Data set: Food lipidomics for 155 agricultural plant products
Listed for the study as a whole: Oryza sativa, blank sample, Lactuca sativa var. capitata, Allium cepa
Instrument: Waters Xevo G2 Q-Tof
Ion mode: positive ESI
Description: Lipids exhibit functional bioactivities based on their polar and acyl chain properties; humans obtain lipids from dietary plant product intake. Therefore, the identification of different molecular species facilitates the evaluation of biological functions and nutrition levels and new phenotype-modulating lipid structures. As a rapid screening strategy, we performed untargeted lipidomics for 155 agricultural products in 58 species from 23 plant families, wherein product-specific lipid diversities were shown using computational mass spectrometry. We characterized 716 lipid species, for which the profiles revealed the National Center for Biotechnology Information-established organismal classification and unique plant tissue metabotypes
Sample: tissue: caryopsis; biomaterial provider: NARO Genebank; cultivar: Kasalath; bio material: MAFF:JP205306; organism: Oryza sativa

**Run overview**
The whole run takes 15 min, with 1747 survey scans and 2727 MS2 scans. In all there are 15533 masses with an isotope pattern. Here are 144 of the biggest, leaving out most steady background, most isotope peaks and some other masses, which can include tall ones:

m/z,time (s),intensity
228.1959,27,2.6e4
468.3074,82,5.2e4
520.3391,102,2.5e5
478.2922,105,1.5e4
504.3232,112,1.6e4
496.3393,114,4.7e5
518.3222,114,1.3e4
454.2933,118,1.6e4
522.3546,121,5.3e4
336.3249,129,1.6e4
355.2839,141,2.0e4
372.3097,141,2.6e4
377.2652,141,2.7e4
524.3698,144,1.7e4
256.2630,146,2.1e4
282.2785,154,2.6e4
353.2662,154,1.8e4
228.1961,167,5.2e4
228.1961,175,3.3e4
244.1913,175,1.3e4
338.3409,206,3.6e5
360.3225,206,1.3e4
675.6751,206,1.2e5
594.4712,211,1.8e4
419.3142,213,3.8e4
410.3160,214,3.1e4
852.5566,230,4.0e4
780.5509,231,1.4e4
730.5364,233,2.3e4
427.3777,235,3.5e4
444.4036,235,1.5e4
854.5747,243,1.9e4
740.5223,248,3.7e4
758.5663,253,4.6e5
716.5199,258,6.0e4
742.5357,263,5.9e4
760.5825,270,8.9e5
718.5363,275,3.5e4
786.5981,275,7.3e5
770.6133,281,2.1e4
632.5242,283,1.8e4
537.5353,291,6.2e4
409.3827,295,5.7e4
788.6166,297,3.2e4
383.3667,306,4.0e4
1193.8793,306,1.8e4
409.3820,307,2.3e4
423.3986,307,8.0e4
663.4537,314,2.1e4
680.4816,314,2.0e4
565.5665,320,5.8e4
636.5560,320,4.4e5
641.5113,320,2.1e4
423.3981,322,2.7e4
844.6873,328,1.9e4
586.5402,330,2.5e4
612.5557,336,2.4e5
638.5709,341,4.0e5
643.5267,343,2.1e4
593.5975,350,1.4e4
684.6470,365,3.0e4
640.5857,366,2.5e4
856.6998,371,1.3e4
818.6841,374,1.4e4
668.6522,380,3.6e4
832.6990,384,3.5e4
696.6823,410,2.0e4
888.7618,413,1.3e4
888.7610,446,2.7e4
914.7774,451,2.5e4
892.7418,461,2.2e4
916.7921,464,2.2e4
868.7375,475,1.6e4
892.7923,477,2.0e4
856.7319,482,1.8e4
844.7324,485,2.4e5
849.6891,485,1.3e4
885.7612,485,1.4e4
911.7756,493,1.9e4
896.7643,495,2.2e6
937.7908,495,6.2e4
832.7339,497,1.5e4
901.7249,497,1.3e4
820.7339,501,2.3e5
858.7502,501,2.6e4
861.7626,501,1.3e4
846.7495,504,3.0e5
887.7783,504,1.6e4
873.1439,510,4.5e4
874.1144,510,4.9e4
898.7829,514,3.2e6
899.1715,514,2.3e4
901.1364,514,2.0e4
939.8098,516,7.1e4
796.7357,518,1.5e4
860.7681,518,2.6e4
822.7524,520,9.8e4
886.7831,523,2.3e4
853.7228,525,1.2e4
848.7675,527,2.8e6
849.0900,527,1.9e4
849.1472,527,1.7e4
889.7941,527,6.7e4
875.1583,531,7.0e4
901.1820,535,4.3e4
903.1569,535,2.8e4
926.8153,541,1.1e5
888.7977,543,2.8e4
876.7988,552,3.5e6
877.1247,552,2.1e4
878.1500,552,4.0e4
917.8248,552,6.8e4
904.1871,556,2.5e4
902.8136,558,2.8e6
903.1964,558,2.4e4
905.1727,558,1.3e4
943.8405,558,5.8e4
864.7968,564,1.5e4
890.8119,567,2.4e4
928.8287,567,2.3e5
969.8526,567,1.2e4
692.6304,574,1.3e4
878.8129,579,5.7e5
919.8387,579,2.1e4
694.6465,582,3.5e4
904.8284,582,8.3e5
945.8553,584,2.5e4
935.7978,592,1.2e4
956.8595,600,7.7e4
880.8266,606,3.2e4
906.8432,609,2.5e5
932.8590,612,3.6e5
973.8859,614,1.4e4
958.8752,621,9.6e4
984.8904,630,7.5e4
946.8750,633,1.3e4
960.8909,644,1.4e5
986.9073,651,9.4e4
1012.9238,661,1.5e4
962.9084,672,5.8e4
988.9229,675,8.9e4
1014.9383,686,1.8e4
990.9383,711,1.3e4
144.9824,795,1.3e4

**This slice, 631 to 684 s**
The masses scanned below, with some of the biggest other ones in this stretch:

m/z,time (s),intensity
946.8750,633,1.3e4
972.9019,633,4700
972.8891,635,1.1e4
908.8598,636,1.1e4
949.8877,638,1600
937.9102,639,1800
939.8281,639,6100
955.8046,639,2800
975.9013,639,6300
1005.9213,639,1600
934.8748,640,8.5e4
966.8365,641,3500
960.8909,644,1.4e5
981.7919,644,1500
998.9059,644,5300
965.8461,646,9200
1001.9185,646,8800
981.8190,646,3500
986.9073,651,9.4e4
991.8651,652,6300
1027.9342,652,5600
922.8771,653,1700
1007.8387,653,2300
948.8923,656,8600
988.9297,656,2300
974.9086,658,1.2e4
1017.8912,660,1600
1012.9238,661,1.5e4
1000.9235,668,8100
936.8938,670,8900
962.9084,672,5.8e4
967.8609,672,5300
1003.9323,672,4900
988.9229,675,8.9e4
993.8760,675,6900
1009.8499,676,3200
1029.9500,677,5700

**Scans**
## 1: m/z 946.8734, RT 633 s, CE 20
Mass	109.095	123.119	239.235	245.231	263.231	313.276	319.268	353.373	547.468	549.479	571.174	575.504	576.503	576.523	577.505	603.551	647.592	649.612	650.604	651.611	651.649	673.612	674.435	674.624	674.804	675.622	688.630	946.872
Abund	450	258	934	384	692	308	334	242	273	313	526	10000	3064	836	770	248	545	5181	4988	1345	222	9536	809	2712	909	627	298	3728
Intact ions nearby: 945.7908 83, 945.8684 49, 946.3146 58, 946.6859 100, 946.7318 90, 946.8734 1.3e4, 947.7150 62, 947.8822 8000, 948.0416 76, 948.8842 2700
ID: Composition C60H116NO6+; not identified further. Confidence 0.98. Likely class: Glycerolipids.
Peaks:
239.235: C16H31O+
575.504: C37H67O4+
576.503: C36H66NO4+
576.523: C33H70NO6+
649.612: C42H81O4+
650.604: C41H80NO4+
673.612: C44H81O4+
674.624: C44H82O4+•
946.872: C60H116NO6+ (precursor)

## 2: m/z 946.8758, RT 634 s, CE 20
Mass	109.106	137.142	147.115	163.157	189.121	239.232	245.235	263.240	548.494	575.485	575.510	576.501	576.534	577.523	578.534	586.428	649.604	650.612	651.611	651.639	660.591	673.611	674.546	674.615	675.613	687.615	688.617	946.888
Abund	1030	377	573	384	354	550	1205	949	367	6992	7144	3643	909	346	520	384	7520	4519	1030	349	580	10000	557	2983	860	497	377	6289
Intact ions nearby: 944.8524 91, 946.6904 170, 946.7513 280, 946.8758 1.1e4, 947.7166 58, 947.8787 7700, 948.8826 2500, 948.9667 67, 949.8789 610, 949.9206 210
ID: Composition C60H116NO6+; not identified further. Confidence 0.99. Likely class: Glycerolipids.
Peaks:
576.501: C36H66NO4+
576.534: C37H70NO3+
650.612: C41H80NO4+
660.591: C42H78NO4+
673.611: C44H81O4+
946.888: C60H116NO6+ (precursor)

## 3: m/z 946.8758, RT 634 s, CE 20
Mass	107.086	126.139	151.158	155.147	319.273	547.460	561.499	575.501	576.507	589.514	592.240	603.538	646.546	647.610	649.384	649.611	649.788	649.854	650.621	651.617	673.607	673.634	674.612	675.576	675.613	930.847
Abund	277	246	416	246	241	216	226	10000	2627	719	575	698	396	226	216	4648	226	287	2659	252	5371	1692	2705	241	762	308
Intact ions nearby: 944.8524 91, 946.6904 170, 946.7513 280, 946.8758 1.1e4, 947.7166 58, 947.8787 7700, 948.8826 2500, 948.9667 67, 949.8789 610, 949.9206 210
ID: Composition C60H116NO6+; not identified further. Confidence 0.99. Likely class: Glycerolipids.
Peaks:
575.501: C37H67O4+
603.538: C39H71O4+
649.611: C42H81O4+
673.634: C41H85O6+
674.612: C43H80NO4+

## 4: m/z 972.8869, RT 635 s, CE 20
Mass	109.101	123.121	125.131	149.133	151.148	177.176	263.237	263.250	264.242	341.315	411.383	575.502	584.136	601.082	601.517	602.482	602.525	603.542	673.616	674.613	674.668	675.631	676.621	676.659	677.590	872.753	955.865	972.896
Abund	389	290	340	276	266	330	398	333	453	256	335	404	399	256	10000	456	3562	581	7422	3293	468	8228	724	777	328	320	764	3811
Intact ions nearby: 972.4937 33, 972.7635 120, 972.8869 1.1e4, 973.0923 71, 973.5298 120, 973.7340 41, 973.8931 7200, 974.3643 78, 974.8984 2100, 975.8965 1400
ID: Composition C62H118NO6+; not identified further. Confidence 1.00. Likely class: Glycerolipids.
Peaks:
575.502: C37H67O4+
601.517: C39H69O4+
602.525: C39H70O4+•
673.616: C44H81O4+
674.613: C43H80NO4+
675.631: C44H83O4+
676.659: C44H86NO3+
955.865: C62H115O6+
972.896: C62H118NO6+ (precursor)

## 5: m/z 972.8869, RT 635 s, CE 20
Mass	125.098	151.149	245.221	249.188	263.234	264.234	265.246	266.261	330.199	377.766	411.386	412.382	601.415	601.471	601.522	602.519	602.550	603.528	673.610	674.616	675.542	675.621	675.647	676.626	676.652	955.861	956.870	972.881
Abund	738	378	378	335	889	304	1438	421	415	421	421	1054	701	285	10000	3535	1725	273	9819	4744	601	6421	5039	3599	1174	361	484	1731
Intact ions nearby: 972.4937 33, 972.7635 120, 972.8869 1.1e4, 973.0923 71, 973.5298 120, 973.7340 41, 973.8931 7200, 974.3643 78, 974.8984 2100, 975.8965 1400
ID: Composition C62H118NO6+; not identified further. Confidence 1.00. Likely class: Glycerolipids.
Peaks:
412.382: C25H50NO3+
601.522: C39H69O4+
602.519: C38H68NO4+
602.550: C39H72NO3+
673.610: C44H81O4+
675.621: C43H81NO4+•
676.626: C43H82NO4+
956.870: C61H114NO6+

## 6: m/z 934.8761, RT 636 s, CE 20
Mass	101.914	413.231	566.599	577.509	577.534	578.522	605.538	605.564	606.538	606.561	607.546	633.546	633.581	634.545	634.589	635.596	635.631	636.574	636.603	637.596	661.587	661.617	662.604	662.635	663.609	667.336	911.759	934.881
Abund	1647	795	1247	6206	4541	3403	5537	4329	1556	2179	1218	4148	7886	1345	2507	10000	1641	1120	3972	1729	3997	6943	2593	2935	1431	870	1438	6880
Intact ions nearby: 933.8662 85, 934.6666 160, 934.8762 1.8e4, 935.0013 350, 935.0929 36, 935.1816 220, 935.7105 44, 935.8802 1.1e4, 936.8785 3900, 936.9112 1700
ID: Composition C59H116NO6+; not identified further. Confidence 0.98. Likely class: Glycerolipids.
Peaks:
577.509: C36H67NO4+•
605.538: C38H71NO4+•
633.581: C41H77O4+
635.596: C41H79O4+
635.631: C42H83O3+
661.617: C43H81O4+
662.604: C42H80NO4+
934.881: C59H116NO6+ (precursor)

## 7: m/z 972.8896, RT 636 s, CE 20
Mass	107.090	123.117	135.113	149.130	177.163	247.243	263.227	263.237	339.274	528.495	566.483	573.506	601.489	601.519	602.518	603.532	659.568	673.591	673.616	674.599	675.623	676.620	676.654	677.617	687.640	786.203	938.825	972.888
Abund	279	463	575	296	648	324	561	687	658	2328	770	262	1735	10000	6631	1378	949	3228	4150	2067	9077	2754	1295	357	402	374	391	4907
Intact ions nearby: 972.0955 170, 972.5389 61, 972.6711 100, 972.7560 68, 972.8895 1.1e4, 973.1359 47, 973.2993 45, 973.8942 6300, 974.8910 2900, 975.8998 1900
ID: Composition C62H118NO6+; not identified further. Confidence 0.99. Likely class: Glycerolipids.
Peaks:
123.117: C9H15+
177.163: C13H21+
263.237: C18H31O+
601.519: C39H69O4+
602.518: C38H68NO4+
603.532: C39H71O4+
673.616: C44H81O4+
676.620: C43H82NO4+
972.888: C62H118NO6+ (precursor)

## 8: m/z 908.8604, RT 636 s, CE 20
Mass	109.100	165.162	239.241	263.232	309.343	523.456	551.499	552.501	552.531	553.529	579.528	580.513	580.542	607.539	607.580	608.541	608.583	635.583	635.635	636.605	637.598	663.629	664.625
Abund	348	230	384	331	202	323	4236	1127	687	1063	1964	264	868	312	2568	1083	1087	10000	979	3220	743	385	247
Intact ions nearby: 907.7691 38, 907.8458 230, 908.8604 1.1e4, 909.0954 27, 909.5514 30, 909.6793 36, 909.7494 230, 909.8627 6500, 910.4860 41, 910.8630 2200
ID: Composition C57H114NO6+; not identified further. Confidence 0.96. Likely class: Glycerolipids. This scan alone may not settle the call.
Peaks:
552.531: C35H70NO3+
635.635: C42H83O3+

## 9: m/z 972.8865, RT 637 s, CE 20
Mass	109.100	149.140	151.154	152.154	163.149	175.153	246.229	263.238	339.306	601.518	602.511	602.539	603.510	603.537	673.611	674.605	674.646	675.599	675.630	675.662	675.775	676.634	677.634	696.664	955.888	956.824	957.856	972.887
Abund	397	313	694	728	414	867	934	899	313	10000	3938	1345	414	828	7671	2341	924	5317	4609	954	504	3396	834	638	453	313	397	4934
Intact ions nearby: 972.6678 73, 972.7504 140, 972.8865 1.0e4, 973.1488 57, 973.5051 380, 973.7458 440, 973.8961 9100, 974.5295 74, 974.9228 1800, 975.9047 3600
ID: Composition C62H118NO6+; not identified further. Confidence 0.97. Likely class: Glycerolipids.
Peaks:
163.149: C12H19+
263.238: C18H31O+
601.518: C39H69O4+
602.511: C38H68NO4+
602.539: C35H72NO6+
603.537: C39H71O4+
673.611: C44H81O4+
674.605: C43H80NO4+
674.646: C44H84NO3+
675.630: C44H83O4+
675.662: C45H87O3+
675.775: C48H99+
696.664: C47H86NO2+
972.887: C62H118NO6+ (precursor)

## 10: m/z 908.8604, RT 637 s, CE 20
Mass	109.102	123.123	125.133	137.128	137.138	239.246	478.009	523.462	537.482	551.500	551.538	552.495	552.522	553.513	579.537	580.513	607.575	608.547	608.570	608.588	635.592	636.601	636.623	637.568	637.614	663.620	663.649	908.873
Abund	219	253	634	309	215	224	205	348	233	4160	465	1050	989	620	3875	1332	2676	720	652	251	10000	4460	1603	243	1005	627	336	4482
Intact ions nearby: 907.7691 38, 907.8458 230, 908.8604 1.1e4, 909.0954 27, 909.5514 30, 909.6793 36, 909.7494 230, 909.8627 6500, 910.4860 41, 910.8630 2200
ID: Level 3: TG 54:0 | C57H110O6 | [M+NH4]+. Sum composition; the individual chains are not resolved.
Peaks:
125.133: C9H17+
551.500: C35H67O4+
551.538: C36H71O3+
552.495: C34H66NO4+
579.537: C37H71O4+
635.592: C41H79O4+
637.614: C41H81O4+
908.873: C57H114NO6+ (precursor)

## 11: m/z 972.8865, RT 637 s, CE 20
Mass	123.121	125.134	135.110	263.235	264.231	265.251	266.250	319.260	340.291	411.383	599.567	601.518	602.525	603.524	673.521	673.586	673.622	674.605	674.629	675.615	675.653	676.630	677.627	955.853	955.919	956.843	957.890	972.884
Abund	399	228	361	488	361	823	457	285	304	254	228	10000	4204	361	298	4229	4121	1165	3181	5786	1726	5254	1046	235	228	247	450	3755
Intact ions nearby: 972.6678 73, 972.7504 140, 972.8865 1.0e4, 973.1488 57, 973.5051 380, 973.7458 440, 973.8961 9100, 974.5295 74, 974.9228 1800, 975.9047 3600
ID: Composition C62H118NO6+; not identified further. Confidence 0.99. Likely class: Glycerolipids.
Peaks:
265.251: C18H33O+
266.250: C17H32NO+
601.518: C39H69O4+
602.525: C39H70O4+•
674.605: C43H80NO4+
674.629: C40H84NO6+
675.615: C43H81NO4+•

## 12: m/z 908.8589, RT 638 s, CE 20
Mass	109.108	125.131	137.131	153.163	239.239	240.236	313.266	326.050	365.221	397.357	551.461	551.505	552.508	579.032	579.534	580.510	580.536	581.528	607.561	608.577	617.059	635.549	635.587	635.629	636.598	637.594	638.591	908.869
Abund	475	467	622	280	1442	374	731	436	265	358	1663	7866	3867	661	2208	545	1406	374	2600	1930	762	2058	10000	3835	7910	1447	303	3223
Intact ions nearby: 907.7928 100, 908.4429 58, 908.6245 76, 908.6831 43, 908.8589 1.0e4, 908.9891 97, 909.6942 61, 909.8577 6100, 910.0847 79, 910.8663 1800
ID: Composition C57H114NO6+; not identified further. Confidence 0.98. Likely class: Glycerolipids.
Peaks:
125.131: C9H17+
137.131: C10H17+
551.505: C35H67O4+
579.534: C37H71O4+
607.561: C39H75O4+
908.869: C57H114NO6+ (precursor)

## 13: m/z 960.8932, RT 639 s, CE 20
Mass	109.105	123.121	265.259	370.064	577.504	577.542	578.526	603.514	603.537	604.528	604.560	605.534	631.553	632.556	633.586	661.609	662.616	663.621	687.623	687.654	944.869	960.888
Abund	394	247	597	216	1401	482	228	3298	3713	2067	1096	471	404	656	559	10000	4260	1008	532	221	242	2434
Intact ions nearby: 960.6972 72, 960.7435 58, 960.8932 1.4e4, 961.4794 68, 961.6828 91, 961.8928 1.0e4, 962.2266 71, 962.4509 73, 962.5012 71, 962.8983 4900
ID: Composition C61H118NO6+; not identified further. Confidence 1.00. Likely class: Glycerolipids.
Peaks:
577.504: C36H67NO4+•
603.537: C39H71O4+
604.528: C38H70NO4+
633.586: C41H77O4+
661.609: C43H81O4+
687.623: C45H83O4+
960.888: C61H118NO6+ (precursor)

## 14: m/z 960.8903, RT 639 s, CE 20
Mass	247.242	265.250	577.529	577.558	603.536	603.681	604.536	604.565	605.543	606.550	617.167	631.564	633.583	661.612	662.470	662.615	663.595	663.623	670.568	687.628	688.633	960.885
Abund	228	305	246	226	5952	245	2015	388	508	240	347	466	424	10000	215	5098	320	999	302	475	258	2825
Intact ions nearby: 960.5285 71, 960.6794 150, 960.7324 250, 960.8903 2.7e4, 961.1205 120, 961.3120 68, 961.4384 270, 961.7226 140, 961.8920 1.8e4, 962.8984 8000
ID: triacylglycerol; TG 58:2; C61H114O6; [M+NH4]+.
Peaks:
603.536: C39H71O4+
631.564: C41H75O4+
633.583: C41H77O4+
661.612: C43H81O4+
687.628: C45H83O4+
960.885: C61H118NO6+ (precursor)

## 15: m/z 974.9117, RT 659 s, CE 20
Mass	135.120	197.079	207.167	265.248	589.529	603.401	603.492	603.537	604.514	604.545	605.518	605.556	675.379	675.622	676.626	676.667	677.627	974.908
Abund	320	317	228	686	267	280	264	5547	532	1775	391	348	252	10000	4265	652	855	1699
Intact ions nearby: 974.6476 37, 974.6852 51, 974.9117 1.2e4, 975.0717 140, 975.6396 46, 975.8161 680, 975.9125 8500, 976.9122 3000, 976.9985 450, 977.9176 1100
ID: Composition C62H120NO6+; not identified further. Confidence 0.97. Likely class: Glycerolipids. This scan alone may not settle the call.
Peaks:
603.537: C39H71O4+
604.545: C39H72O4+•
974.908: C62H120NO6+ (precursor)

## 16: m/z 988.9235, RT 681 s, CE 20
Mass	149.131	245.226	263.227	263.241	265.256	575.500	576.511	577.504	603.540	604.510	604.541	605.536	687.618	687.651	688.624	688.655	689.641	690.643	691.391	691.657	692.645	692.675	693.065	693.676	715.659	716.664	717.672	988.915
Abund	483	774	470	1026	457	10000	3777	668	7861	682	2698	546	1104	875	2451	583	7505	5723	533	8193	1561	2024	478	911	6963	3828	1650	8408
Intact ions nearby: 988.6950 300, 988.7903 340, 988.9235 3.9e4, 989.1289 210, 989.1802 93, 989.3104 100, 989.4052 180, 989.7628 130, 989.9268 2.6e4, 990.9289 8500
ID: Level 4: C63H122NO6+.
Peaks:
245.226: C18H29+
575.500: C37H67O4+
576.511: C37H68O4+•
687.618: C44H81NO4+•
687.651: C42H87O6+
688.624: C44H82NO4+
689.641: C45H85O4+
690.643: C44H84NO4+
691.657: C45H87O4+
715.659: C47H87O4+
716.664: C47H88O4+•
717.672: C47H89O4+

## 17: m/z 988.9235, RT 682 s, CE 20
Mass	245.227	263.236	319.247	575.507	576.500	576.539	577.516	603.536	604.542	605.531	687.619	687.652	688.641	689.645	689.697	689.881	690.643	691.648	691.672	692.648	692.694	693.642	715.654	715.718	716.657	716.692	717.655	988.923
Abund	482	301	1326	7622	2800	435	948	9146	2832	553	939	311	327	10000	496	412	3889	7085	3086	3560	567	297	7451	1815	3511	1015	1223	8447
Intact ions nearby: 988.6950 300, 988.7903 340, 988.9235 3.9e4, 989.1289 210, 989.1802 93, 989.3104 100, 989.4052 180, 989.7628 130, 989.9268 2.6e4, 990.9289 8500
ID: Composition C63H122NO6+; not identified further. Confidence 0.99. Likely class: Glycerolipids.
Peaks:
245.227: C18H29+
319.247: C17H35O5+
575.507: C37H67O4+
576.500: C36H66NO4+
576.539: C37H70NO3+
577.516: C37H69O4+
603.536: C39H71O4+
689.645: C45H85O4+
690.643: C44H84NO4+
692.694: C45H90NO3+
715.654: C47H87O4+
716.692: C47H90NO3+
988.923: C63H122NO6+ (precursor)

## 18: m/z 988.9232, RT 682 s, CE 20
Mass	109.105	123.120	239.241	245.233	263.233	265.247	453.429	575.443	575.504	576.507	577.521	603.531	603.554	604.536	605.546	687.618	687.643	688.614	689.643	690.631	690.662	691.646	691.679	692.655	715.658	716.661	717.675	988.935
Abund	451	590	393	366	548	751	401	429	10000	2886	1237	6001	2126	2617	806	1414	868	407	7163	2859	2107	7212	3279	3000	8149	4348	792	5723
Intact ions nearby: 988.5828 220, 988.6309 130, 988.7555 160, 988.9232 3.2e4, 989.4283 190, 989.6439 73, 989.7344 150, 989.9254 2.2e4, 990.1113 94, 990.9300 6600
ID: Composition C63H122NO6+; not identified further. Confidence 1.00. Likely class: Glycerolipids.
Peaks:
453.429: C29H57O3+
575.504: C37H67O4+
577.521: C37H69O4+
603.531: C39H71O4+
603.554: C36H75O6+
605.546: C39H73O4+
687.618: C44H81NO4+•
689.643: C45H85O4+
692.655: C44H86NO4+
715.658: C47H87O4+
717.675: C47H89O4+
988.935: C63H122NO6+ (precursor)

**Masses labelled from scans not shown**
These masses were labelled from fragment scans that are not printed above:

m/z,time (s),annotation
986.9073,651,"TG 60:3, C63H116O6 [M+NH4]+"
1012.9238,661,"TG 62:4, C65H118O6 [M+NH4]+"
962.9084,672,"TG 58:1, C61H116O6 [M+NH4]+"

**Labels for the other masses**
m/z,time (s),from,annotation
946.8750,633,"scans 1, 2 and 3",C60H116NO6+
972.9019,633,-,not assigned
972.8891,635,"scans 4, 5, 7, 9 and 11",C62H118NO6+
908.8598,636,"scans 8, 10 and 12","TG 54:0, C57H110O6 [M+NH4]+"
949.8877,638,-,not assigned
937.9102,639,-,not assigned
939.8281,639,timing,probably [M+Na]+ of the molecule that gives 934.8748 (C59H112O6)
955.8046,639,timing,probably [M+K]+ of the molecule that gives 934.8748 (C59H112O6)
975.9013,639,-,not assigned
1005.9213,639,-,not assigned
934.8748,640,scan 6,"C59H116NO6+, which with 939.8281 and 955.8046 fits [M+NH4]+ of C59H112O6"
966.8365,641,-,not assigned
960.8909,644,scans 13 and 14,"TG 58:2, C61H114O6 [M+NH4]+"
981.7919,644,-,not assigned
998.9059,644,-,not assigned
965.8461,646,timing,probably [M+Na]+ of the molecule that gives 960.8909 (TG 58:2)
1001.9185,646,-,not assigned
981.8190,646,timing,probably [M+K]+ of the molecule that gives 960.8909 (TG 58:2)
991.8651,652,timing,probably [M+Na]+ of the molecule that gives 986.9073 (TG 60:3)
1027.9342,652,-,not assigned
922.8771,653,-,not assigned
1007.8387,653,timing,probably [M+K]+ of the molecule that gives 986.9073 (TG 60:3)
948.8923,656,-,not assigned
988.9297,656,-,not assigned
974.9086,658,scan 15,probably C62H120NO6+
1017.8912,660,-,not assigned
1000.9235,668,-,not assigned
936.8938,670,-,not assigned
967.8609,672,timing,probably [M+Na]+ of the molecule that gives 962.9084 (TG 58:1)
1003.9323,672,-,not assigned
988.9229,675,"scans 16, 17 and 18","C63H122NO6+, which with 993.8760 and 1009.8499 fits [M+NH4]+ of C63H118O6"
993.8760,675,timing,probably [M+Na]+ of the molecule that gives 988.9229 (C63H118O6)
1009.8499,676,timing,probably [M+K]+ of the molecule that gives 988.9229 (C63H118O6)
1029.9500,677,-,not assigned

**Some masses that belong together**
- At 640 s, 3 masses probably come from one molecule, C59H112O6: 934.8748 [M+NH4]+, 939.8281 [M+Na]+ and 955.8046 [M+K]+.
- At 644 s, 3 masses probably come from one molecule, TG 58:2 (C61H114O6): 960.8909 [M+NH4]+, 965.8461 [M+Na]+ and 981.8190 [M+K]+.
- At 651 s, 3 masses probably come from one molecule, TG 60:3 (C63H116O6): 986.9073 [M+NH4]+, 991.8651 [M+Na]+ and 1007.8387 [M+K]+.
- At 672 s, 2 masses probably come from one molecule, TG 58:1 (C61H116O6): 962.9084 [M+NH4]+ and 967.8609 [M+Na]+.
- At 675 s, 3 masses probably come from one molecule, C63H118O6: 988.9229 [M+NH4]+, 993.8760 [M+Na]+ and 1009.8499 [M+K]+.